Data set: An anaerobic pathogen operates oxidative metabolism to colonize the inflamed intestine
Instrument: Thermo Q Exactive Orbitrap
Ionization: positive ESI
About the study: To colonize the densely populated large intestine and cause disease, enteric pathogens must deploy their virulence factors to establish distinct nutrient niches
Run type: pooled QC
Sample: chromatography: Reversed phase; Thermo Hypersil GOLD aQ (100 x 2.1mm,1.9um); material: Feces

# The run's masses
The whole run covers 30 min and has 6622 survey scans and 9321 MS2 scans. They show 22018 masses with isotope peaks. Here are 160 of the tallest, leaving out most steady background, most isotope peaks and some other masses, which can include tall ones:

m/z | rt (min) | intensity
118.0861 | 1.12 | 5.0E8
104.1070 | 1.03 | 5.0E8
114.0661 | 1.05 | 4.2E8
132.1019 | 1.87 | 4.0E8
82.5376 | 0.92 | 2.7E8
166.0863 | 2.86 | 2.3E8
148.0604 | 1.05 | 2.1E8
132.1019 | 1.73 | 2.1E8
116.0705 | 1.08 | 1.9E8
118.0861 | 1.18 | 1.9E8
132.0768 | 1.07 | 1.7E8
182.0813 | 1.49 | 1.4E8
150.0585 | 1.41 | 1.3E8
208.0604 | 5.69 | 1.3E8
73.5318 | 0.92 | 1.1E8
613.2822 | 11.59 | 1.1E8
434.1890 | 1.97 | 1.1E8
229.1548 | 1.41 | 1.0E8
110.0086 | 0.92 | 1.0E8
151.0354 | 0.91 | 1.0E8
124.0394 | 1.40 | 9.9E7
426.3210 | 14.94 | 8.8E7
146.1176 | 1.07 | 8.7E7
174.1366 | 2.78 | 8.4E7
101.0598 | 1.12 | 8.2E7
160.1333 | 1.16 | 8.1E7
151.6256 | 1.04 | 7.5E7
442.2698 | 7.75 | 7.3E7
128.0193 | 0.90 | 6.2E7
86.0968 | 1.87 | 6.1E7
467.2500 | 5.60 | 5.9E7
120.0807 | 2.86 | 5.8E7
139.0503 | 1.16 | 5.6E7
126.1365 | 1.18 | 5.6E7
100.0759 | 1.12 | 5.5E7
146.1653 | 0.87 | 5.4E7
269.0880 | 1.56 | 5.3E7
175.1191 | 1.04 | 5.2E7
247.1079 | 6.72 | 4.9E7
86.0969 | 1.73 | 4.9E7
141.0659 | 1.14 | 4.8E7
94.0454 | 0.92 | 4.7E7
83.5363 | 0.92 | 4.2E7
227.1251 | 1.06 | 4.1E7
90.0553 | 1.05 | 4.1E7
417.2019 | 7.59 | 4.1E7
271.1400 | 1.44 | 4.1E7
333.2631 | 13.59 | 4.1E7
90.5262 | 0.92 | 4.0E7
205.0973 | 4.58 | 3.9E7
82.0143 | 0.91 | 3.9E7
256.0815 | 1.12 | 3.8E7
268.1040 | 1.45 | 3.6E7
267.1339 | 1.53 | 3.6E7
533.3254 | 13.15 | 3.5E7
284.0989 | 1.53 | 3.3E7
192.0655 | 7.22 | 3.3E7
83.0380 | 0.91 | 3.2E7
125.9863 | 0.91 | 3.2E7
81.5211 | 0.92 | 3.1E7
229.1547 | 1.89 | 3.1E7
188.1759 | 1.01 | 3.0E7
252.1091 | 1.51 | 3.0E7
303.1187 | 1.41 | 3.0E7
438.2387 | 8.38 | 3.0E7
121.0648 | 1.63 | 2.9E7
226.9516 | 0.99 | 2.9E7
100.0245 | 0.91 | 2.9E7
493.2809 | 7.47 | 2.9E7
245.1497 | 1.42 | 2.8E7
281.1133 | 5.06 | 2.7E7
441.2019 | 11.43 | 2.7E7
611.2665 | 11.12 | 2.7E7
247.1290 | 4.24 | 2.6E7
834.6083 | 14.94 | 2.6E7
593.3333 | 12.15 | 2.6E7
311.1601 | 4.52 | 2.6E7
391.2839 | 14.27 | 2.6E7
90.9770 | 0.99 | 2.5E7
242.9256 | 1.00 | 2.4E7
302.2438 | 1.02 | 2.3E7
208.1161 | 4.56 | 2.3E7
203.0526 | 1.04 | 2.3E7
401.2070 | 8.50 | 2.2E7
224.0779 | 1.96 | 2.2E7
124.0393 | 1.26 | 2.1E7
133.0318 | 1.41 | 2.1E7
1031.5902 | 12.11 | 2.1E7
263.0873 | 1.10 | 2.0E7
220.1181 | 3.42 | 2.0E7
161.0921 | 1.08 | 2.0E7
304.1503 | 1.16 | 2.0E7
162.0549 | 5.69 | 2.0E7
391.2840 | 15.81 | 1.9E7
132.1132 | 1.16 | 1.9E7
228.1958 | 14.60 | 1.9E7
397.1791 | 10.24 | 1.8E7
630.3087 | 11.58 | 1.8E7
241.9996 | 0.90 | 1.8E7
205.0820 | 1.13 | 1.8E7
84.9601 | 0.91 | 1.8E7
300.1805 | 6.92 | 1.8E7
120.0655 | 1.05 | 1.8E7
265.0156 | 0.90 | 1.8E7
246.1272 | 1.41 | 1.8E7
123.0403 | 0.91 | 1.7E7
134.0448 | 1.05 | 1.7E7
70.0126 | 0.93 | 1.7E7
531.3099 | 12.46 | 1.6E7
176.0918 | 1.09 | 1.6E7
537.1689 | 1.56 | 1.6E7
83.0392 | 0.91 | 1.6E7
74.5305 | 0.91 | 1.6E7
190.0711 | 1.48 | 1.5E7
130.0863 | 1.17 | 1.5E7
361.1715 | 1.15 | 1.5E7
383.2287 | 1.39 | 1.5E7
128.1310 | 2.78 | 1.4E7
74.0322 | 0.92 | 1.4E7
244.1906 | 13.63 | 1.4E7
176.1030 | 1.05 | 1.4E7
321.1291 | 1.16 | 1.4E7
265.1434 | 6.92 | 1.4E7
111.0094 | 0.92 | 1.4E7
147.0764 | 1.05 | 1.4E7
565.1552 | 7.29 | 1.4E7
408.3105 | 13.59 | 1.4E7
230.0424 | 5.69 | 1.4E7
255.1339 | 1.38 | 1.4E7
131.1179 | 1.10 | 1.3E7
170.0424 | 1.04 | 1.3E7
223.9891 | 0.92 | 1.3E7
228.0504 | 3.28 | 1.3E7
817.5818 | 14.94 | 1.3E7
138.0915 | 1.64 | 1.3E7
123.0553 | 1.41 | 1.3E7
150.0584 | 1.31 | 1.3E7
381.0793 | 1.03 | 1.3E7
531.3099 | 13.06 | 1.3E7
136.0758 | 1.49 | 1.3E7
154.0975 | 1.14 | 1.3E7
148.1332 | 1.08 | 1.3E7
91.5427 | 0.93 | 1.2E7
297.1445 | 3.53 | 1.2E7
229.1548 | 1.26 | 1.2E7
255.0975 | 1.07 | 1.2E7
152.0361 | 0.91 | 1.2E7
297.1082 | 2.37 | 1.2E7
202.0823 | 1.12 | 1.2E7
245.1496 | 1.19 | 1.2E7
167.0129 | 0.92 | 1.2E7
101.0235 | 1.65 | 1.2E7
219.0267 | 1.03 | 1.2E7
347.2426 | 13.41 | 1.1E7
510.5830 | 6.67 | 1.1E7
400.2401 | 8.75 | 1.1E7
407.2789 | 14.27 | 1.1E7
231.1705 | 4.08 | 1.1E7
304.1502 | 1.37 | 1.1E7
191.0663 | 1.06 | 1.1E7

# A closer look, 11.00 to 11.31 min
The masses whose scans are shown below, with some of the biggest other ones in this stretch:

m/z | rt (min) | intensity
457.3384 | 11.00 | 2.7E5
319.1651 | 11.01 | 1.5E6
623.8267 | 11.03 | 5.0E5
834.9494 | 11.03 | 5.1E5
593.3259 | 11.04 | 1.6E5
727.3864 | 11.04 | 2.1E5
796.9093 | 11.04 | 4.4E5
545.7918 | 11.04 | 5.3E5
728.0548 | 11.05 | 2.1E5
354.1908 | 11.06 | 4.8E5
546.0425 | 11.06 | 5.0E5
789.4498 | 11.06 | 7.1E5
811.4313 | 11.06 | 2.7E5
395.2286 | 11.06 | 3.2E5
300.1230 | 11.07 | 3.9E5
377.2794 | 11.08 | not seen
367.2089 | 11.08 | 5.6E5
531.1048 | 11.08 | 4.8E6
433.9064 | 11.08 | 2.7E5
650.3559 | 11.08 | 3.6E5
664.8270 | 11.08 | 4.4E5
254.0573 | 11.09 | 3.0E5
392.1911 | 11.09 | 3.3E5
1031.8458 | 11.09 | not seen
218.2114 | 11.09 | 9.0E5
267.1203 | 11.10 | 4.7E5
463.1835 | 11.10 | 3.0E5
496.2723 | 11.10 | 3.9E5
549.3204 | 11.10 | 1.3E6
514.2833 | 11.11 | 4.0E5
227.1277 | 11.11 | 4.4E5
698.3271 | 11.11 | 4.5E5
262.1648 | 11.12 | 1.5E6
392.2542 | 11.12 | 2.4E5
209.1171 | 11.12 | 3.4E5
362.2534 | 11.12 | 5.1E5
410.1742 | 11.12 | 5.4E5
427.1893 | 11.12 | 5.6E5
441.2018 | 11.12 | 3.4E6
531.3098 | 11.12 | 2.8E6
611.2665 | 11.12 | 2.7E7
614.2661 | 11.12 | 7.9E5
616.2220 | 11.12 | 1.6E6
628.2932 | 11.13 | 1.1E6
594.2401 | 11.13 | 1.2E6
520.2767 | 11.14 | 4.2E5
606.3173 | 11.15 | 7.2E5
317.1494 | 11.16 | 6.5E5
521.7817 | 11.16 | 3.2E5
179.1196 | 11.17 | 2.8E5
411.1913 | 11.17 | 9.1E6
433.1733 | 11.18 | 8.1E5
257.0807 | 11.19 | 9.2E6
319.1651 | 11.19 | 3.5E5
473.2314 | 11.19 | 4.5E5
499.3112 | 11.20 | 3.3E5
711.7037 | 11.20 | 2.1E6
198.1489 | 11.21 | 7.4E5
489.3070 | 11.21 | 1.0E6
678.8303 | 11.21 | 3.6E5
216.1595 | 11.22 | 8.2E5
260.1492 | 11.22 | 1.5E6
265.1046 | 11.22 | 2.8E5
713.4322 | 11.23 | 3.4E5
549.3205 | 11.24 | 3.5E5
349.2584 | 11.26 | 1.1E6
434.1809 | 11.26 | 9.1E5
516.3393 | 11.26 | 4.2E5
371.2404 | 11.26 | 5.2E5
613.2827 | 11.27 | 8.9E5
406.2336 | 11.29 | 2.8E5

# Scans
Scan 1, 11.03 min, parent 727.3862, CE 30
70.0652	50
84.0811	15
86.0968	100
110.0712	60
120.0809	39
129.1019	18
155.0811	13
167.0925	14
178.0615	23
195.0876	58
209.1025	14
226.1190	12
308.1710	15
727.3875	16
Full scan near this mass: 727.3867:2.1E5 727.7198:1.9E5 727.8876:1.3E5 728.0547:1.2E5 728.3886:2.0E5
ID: Fragments with one fitting formula: 129.1019 C6H13N2O+, 120.0809 C8H10N+, 110.0712 C5H8N3+, 86.0968 C5H12N+, 70.0652 C4H8N+. Often a marker: 120.0809 (phenylalanine immonium), 110.0712 (histidine immonium), 86.0968 (leucine or isoleucine immonium); isomers are possible. The spectrum may be mixed.

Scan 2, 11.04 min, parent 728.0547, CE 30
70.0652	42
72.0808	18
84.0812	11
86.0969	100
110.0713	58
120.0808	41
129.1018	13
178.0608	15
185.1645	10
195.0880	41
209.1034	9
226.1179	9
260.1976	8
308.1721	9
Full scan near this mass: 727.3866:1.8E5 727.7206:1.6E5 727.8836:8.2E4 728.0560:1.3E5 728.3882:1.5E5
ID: Fragments with one fitting formula: 120.0808 C8H10N+, 110.0713 C5H8N3+, 86.0969 C5H12N+, 72.0808 C4H10N+, 70.0652 C4H8N+. Often a marker: 120.0808 (phenylalanine immonium), 110.0713 (histidine immonium), 86.0969 (leucine or isoleucine immonium); isomers are possible. The spectrum may be mixed.

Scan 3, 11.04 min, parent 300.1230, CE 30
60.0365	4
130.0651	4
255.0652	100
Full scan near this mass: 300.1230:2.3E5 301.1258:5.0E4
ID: Ion formula C17H18NO4+; adduct and structure open. (p = 0.90)

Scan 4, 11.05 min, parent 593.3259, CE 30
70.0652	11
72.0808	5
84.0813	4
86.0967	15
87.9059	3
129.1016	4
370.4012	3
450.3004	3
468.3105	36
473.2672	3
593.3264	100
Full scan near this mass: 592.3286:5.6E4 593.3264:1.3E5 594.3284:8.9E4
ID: Fragments with one fitting formula: 86.0967 C5H12N+, 84.0813 C5H10N+, 72.0808 C4H10N+, 70.0652 C4H8N+. Often a marker: 86.0967 (leucine or isoleucine immonium), 70.0652 (proline immonium); isomers are possible. Ranked ion formulas (unconfirmed): C31H49N2O7S+ 0.46.

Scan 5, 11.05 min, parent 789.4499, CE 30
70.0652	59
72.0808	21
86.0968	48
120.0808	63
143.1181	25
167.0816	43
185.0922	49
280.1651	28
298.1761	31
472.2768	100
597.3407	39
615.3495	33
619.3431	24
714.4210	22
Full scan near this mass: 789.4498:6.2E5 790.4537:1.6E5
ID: Likely formula C38H60N8O10 ([M+H]+, ion C38H61N8O10+). (p = 0.94)

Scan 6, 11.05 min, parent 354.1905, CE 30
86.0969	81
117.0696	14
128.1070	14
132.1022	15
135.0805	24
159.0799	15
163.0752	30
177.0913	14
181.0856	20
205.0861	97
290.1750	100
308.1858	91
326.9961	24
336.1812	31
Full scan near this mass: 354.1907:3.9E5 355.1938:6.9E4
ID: Fragment formulas: 308.1858 C17H26NO4+, 290.1750 C17H24NO3+, 205.0861 C12H13O3+, 86.0969 C5H12N+. Likely formula C18H27NO6 ([M+H]+, ion C18H28NO6+). (p = 0.94). Class: Carboxylic acids and derivatives.
Chance of each structure for C18H27NO6 [M+H]+: 47% CCC(C)C(NC(=O)CC1CCC(=O)C1CC=CCC(=O)O)C(=O)O | 53% something else

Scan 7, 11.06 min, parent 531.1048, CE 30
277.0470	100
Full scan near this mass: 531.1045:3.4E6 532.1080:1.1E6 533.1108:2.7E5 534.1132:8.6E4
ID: Ion formula probably C30H20NaO8+. This scan alone may not settle the call. (p = 0.72)

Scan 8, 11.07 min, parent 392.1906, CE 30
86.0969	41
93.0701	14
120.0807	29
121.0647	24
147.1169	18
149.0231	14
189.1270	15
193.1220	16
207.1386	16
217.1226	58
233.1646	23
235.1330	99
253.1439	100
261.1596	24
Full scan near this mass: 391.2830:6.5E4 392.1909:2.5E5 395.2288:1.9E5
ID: Ion formula probably C17H30NO9+. (p = 0.78)

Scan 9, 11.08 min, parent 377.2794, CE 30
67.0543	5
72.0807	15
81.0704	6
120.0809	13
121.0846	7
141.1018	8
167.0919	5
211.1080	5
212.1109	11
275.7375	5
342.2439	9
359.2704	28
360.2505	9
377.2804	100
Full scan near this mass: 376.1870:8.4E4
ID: Ion formula C22H37N2O3+; adduct and structure open. (p = 0.98)

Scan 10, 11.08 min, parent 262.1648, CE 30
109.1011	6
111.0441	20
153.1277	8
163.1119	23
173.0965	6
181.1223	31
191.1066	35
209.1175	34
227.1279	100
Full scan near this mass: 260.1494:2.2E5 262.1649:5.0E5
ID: Fragment formulas: 227.1279 C12H19O4+, 209.1175 C12H17O3+, 191.1066 C12H15O2+, 181.1223 C11H17O2+, 163.1119 C11H15O+, 111.0441 C6H7O2+. Likely formula C12H20O5 ([M+NH4]+, ion C12H24NO5+). (p = 0.97)

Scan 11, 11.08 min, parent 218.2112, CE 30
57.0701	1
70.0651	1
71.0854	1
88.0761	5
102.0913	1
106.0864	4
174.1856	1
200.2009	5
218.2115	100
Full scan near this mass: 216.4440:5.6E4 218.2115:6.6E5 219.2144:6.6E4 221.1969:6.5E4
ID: Losses from the precursor: H2O to 200.2009. [M+H]+ of C12H27NO2; best candidate, uncertain: 2-[2-hydroxyethyl(octyl)amino]ethanol, CCCCCCCCN(CCO)CCO. (p = 0.59). Class: Organonitrogen compounds.
Chance of each structure: 59% 2-[2-hydroxyethyl(octyl)amino]ethanol, CCCCCCCCN(CCO)CCO as [M+H]+ | 7% Dodecanoic acid, CCCCCCCCCCCC(=O)O as [M+NH4]+ | 34% something else

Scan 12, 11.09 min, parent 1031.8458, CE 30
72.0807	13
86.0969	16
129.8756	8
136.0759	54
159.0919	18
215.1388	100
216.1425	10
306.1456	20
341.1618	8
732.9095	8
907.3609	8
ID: Fragments with one fitting formula: 159.0919 C10H11N2+, 136.0759 C8H10NO+, 86.0969 C5H12N+, 72.0807 C4H10N+. Often a marker: 159.0919 (tryptophan immonium), 136.0759 (tyrosine immonium), 86.0969 (leucine or isoleucine immonium); isomers are possible.

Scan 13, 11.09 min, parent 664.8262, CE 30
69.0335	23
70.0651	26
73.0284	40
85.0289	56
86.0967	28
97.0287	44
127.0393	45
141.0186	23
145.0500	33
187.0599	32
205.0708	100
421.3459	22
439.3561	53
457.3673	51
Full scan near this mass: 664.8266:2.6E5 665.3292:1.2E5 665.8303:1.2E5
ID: Fragments with one fitting formula: 145.0500 C6H9O4+, 127.0393 C6H7O3+, 97.0287 C5H5O2+, 85.0289 C4H5O2+, 73.0284 C3H5O2+.

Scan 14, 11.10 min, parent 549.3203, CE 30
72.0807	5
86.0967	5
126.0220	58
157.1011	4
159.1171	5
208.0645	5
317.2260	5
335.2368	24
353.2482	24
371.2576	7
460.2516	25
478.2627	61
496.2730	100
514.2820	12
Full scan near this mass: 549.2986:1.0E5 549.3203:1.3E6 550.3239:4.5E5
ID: Likely formula C26H45NO8S ([M+NH4]+, ion C26H49N2O8S+). (p = 0.96). Class: Steroids and steroid derivatives.
Chance of each structure for C26H45NO8S [M+NH4]+: 9% CC(CCC(=O)NCCS(=O)(=O)O)C1CCC2(O)C3C(O)CC4CC(O)CC(O)C4(C)C3CCC12C | 5% CC(CCC(=O)NCCS(=O)(=O)O)C1CCC2C3C(O)CC4C(O)C(O)CCC4(C)C3CC(O)C12C | 4% CC(CCC(=O)NCCS(=O)(=O)O)C1CCC2C3C(O)C(O)C4CC(O)C(O)CC4(C)C3CCC12C (in silico) | 82% something else

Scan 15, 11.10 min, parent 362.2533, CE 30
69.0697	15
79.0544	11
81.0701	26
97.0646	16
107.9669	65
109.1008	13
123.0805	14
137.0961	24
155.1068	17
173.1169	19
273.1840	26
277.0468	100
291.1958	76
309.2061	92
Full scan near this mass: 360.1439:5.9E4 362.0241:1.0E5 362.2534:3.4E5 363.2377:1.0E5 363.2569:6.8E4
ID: Likely formula C18H32O6 ([M+NH4]+, ion C18H36NO6+). (p = 0.93)

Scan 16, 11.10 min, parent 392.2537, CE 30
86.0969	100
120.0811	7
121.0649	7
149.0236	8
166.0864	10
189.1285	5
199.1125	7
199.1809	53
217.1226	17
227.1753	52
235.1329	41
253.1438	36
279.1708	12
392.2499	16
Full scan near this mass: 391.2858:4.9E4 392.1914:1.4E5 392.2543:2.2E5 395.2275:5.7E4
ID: Assigned ions: 227.1753 C12H23N2O2+, 199.1809 C11H23N2O+, 86.0969 C5H12N+. Tentatively Leu-Leu-Phe, CC(C)CC(N)C(=O)NC(CC(C)C)C(=O)NC(Cc1ccccc1)C(=O)O or a related isomer (C21H33N3O4, [M+H]+). (p = 0.52).
Chance of each structure for C21H33N3O4 [M+H]+: 10% Leu-Leu-Phe, CC(C)CC(N)C(=O)NC(CC(C)C)C(=O)NC(Cc1ccccc1)C(=O)O | 5% Ile-Leu-Phe, CCC(C)C(N)C(=O)NC(CC(C)C)C(=O)NC(Cc1ccccc1)C(=O)O | 5% Leu-Ile-Phe, CCC(C)C(NC(=O)C(N)CC(C)C)C(=O)NC(Cc1ccccc1)C(=O)O | 4% Ile-Ile-Phe, CCC(C)C(N)C(=O)NC(C(=O)NC(Cc1ccccc1)C(=O)O)C(C)CC | 76% something else

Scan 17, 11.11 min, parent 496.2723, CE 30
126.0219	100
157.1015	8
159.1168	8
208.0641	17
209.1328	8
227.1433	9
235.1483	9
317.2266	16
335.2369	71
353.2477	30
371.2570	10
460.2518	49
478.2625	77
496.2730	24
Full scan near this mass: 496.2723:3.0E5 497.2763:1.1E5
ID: Comes out with scan 14, and the two masses fit one molecule, C26H45NO8S, as [M+NH4]+ there and [M+H-2H2O]+ here. That would make the ion C26H42NO6S+.

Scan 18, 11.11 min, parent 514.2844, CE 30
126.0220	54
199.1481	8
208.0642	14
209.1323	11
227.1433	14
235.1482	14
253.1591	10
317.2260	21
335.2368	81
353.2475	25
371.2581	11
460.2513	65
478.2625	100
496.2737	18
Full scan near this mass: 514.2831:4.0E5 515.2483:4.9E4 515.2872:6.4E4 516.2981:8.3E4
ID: Elutes with scan 14, and together they fit one molecule, C26H45NO8S, as [M+NH4]+ there and [M+H-H2O]+ here. The ion is then C26H44NO7S+.

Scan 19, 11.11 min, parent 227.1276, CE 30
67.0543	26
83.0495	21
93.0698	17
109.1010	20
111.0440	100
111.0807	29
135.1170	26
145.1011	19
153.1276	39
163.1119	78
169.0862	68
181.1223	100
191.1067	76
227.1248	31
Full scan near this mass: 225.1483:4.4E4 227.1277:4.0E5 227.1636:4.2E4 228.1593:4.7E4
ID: Elutes with scan 10, and together they fit one molecule, C12H20O5, as [M+NH4]+ there and [M+H-H2O]+ here. So this ion is probably C12H19O4+.

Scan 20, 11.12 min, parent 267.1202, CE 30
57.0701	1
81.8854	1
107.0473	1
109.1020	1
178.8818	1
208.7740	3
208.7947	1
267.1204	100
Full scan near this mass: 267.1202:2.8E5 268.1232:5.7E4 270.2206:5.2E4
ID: Comes out with scan 10, and the two masses fit one molecule, C12H20O5, as [M+NH4]+ there and [M+Na]+ here. That would make the ion C12H20NaO5+.

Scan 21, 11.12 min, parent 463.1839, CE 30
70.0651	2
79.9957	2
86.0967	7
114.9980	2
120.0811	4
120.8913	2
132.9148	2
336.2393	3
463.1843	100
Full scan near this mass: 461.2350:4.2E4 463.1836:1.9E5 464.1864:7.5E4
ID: Likely Diferuloyl putrescine, COc1cc(C=CC(=O)NCCCCNC(=O)C=Cc2ccc(O)c(OC)c2)ccc1O (C24H28N2O6, [M+Na]+). (p = 0.89) Class: Cinnamic acids and derivatives. Another ion of the same compound would help confirm this.

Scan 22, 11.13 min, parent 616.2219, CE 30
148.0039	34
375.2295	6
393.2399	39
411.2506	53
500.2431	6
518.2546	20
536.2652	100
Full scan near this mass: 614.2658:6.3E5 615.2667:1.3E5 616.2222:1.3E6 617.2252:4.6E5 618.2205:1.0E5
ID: Likely formula C26H43NO10S2 ([M+Na]+, ion C26H43NNaO10S2+). (p = 0.95).
Chance of each structure for C26H43NO10S2 [M+Na]+: 7% CC(CCC(=O)NCCS(=O)(=O)O)C1CCC2C3C(=O)CC4CC(OS(=O)(=O)O)CCC4(C)C3CC(O)C12C (in silico) | 4% CC(CCC(=O)NCCS(=O)(=O)O)C1CCC2C3C(OS(=O)(=O)O)CC4CC(=O)CCC4(C)C3CC(O)C12C (in silico) | 89% something else

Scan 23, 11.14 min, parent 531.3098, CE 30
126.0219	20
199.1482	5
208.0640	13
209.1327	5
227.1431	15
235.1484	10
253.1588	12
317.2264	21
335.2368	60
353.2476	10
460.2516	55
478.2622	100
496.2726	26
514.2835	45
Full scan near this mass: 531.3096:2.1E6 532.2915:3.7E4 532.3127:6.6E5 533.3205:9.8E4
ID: Ion formula C26H47N2O7S+; adduct and structure open. (p = 1.00) Class: Steroids and steroid derivatives.

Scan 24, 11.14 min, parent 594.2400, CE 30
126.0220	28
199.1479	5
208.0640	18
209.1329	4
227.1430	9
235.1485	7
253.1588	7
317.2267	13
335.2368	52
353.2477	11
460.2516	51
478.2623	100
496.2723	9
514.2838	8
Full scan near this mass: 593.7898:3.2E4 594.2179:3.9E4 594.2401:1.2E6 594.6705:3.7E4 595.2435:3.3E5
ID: Comes out with scan 22, and together they fit one molecule, C26H43NO10S2, as [M+Na]+ there and [M+H]+ here. That would make the ion C26H44NO10S2+.

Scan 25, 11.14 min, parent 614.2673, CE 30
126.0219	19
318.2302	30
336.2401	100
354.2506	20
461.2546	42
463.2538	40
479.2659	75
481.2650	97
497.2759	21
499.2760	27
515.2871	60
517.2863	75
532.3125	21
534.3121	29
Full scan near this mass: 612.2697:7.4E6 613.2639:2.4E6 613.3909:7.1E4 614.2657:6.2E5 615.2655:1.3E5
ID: Losses from the precursor: SO3 to 534.3121.

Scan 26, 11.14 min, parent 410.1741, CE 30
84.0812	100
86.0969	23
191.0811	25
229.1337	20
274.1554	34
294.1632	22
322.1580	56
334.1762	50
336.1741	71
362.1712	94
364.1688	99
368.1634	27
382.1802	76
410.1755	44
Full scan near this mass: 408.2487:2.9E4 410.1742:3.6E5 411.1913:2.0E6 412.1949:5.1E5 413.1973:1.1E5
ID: Losses from the precursor: CO to 382.1802, CH2O2 to 364.1688, CH4S to 362.1712, C2H2O3 to 336.1741. Ranked ion formulas (unconfirmed): C19H28N3O5S+ 0.78. If right, neutral C19H27N3O5S, [M+H]+. If C19H28N3O5S+: assigned ions: 364.1688 C18H26N3O3S+, 362.1712 C18H24N3O5+, 84.0812 C5H10N+.

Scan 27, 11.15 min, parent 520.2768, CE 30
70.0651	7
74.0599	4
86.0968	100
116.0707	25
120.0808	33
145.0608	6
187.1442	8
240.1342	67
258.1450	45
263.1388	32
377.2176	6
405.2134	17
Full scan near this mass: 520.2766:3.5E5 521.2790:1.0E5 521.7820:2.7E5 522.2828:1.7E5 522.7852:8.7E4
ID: Peaks explained: 263.1388 C14H19N2O3+, 258.1450 C11H20N3O4+, 240.1342 C11H18N3O3+, 120.0808 C8H10N+, 116.0707 C5H10NO2+, 86.0968 C5H12N+. Likely formula C25H37N5O7 ([M+H]+, ion C25H38N5O7+). (p = 0.99) Class: Carboxylic acids and derivatives.

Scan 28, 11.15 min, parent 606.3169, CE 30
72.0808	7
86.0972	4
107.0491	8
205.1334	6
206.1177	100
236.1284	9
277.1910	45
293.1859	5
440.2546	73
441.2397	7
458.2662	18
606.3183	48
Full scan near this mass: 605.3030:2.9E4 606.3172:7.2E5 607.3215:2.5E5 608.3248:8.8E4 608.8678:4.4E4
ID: Fragments with one fitting formula: 107.0491 C7H7O+, 72.0808 C4H10N+. Ranked ion formulas (unconfirmed): C34H44N3O7+ 0.27.

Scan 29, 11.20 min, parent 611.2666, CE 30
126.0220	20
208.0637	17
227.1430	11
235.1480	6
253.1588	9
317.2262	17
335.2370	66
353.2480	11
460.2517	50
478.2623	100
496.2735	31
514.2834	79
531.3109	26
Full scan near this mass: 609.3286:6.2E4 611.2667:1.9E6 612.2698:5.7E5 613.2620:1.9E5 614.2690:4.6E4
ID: Elutes with scan 22, and together they fit one molecule, C26H43NO10S2, as [M+Na]+ there and [M+NH4]+ here. That would make the ion C26H47N2O10S2+.
Chance of each structure for C26H43NO10S2 [M+NH4]+: 6% CC(CCC(=O)NCCS(=O)(=O)O)C1CCC2C3C(=O)CC4CC(OS(=O)(=O)O)CCC4(C)C3CC(O)C12C (in silico) | 4% CC(CCC(=O)NCCS(=O)(=O)O)C1CCC2C3C(OS(=O)(=O)O)CC4CC(=O)CCC4(C)C3CC(O)C12C (in silico) | 90% something else

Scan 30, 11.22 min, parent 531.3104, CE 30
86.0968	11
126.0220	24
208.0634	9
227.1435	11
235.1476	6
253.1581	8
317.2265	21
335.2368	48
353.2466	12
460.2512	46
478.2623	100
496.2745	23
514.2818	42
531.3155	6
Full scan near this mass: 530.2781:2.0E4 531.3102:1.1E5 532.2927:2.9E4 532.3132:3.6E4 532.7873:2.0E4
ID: Losses from the precursor: H2O + NH3 to 496.2745. Likely formula C26H43NO7S ([M+NH4]+, ion C26H47N2O7S+). (p = 0.97)

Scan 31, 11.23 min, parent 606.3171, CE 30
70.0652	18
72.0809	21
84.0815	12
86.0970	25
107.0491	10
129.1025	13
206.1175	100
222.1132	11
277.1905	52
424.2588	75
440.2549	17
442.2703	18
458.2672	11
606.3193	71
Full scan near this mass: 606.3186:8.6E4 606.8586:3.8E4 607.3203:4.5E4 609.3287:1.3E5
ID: Fragments: 424.2588 C25H34N3O3+, 277.1905 C16H25N2O2+, 206.1175 C12H16NO2+, 86.0970 C5H12N+, 72.0809 C4H10N+, 70.0652 C4H8N+. Ion formula probably C34H44N3O7+. (p = 0.62).
Chance of each structure for C34H43N3O7 [M+H]+: 6% O=C(CCc1ccc(O)cc1)NCCCCN(CCCNC(=O)CCc1ccc(O)cc1)C(=O)CCc1ccc(O)c(O)c1 (in silico) | 4% O=C(CCc1ccc(O)c(O)c1)NCCCCN(CCCNC(=O)CCc1ccc(O)cc1)C(=O)CCc1ccc(O)cc1 (in silico) | 90% something else

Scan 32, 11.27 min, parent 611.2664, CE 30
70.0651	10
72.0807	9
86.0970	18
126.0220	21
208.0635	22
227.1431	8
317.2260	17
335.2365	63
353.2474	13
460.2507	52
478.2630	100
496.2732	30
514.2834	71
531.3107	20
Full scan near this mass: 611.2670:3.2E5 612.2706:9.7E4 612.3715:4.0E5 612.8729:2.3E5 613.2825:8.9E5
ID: Appears at about the same time as scan 22, and the two masses fit one molecule, C26H43NO10S2, as [M+Na]+ there and [M+NH4]+ here. The ion is then C26H47N2O10S2+.
Chance of each structure for C26H43NO10S2 [M+NH4]+: 11% CC(CCC(=O)NCCS(=O)(=O)O)C1CCC2C3C(=O)CC4CC(OS(=O)(=O)O)CCC4(C)C3CC(O)C12C (in silico) | 3% CC(CCC(=O)NCCS(=O)(=O)O)C1CCC2C3C(O)CC4CC(=O)CCC4(C)C3CC(OS(=O)(=O)O)C12C (in silico) | 86% something else

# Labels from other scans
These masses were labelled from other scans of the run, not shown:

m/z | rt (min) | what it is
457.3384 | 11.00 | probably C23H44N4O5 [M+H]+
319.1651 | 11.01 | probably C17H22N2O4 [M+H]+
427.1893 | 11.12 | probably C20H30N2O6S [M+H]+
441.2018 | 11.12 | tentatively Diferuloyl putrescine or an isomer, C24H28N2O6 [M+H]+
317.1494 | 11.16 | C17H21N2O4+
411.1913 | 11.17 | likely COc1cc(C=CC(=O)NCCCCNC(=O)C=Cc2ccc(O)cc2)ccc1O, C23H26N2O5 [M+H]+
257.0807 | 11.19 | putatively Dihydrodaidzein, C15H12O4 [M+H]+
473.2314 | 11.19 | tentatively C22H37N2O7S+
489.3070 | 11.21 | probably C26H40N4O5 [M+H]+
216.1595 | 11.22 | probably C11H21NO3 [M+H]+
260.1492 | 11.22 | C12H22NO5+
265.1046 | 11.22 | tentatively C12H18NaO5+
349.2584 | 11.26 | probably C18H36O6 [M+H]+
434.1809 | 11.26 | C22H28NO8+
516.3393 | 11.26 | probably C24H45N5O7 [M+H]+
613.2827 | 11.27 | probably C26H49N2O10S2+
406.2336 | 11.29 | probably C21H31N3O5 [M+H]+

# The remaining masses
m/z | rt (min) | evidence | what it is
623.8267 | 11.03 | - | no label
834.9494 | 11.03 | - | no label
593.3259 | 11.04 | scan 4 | no label
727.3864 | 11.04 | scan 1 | no label
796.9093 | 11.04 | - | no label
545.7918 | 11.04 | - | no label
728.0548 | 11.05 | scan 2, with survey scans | probably an isotope peak of 727.3864
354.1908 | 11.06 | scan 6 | probably C18H27NO6 [M+H]+
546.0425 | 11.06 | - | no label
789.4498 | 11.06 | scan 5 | probably C38H60N8O10 [M+H]+
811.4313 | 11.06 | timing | probably [M+Na]+ of the molecule that gives 789.4498 (C38H60N8O10)
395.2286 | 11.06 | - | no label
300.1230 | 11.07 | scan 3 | C17H18NO4+
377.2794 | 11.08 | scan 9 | C22H37N2O3+ (not in the survey scan, so doubtful)
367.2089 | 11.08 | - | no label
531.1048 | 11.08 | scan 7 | tentatively C30H20NaO8+
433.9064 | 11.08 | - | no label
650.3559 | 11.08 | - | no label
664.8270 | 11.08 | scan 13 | no label
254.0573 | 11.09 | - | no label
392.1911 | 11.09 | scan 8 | tentatively C17H30NO9+
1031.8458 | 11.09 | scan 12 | no label
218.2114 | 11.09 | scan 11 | tentatively 2-[2-hydroxyethyl(octyl)amino]ethanol, C12H27NO2 [M+H]+, usually a lab contaminant
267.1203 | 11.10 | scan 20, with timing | probably [M+Na]+ of the molecule that gives 262.1648 (C12H20O5)
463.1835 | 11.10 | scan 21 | likely Diferuloyl putrescine, C24H28N2O6 [M+Na]+
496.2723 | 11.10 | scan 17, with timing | probably [M+H-2H2O]+ of the molecule that gives 549.3204 (C26H45NO8S)
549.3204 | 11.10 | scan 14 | probably C26H45NO8S [M+NH4]+
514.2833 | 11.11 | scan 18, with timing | C26H44NO7S+, probably an in-source fragment of the molecule that gives 611.2665 (C26H43NO10S2)
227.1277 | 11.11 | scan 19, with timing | probably [M+H-H2O]+ of the molecule that gives 262.1648 (C12H20O5)
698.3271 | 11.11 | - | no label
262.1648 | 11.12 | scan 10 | probably C12H20O5 [M+NH4]+
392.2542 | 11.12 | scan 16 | tentatively Leu-Leu-Phe or an isomer, C21H33N3O4 [M+H]+
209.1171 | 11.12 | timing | probably [M+H-2H2O]+ of the molecule that gives 262.1648 (C12H20O5)
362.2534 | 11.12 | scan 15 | probably C18H32O6 [M+NH4]+
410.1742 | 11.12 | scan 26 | no label
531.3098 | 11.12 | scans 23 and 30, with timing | C26H47N2O7S+, probably an in-source fragment of the molecule that gives 611.2665 (C26H43NO10S2)
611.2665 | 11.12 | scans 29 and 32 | probably C26H43NO10S2 [M+NH4]+
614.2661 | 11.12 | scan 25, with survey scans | probably an isotope peak of 611.2665
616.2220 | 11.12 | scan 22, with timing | probably [M+Na]+ of the molecule that gives 611.2665 (C26H43NO10S2)
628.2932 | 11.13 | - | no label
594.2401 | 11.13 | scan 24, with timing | probably [M+H]+ of the molecule that gives 611.2665 (C26H43NO10S2)
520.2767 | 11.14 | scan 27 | probably C25H37N5O7 [M+H]+
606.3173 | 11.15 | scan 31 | tentatively C34H44N3O7+
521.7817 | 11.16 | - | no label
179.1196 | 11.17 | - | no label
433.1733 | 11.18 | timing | probably [M+Na]+ of the molecule that gives 411.1913 (C23H26N2O5)
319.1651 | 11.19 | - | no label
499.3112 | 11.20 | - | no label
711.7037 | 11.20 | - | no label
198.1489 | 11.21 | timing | probably [M+H-H2O]+ of the molecule that gives 216.1595 (C11H21NO3)
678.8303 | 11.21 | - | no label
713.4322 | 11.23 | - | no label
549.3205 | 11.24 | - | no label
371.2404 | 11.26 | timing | probably [M+Na]+ of the molecule that gives 349.2584 (C18H36O6)

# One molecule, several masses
- At 11.06 min, 2 masses probably come from one molecule, C38H60N8O10: 789.4498 [M+H]+ and 811.4313 [M+Na]+.
- At 11.10 min, 2 masses probably come from one molecule, C26H45NO8S: 549.3204 [M+NH4]+ and 496.2723 [M+H-2H2O]+.
- At 11.12 min, 4 masses probably come from one molecule, C12H20O5: 262.1648 [M+NH4]+, 267.1203 [M+Na]+, 227.1277 [M+H-H2O]+ and 209.1171 [M+H-2H2O]+.
- At 11.12 min, 5 masses probably come from one molecule, C26H43NO10S2: 611.2665 [M+NH4]+, 594.2401 [M+H]+, 616.2220 [M+Na]+, 514.2833 fragment and 531.3098 fragment.
- At 11.17 min, 2 masses probably come from one molecule, likely COc1cc(C=CC(=O)NCCCCNC(=O)C=Cc2ccc(O)cc2)ccc1O (C23H26N2O5): 411.1913 [M+H]+ and 433.1733 [M+Na]+.
- At 11.22 min, 2 masses probably come from one molecule, C11H21NO3: 216.1595 [M+H]+ and 198.1489 [M+H-H2O]+.
- At 11.26 min, 2 masses probably come from one molecule, C18H36O6: 349.2584 [M+H]+ and 371.2404 [M+Na]+.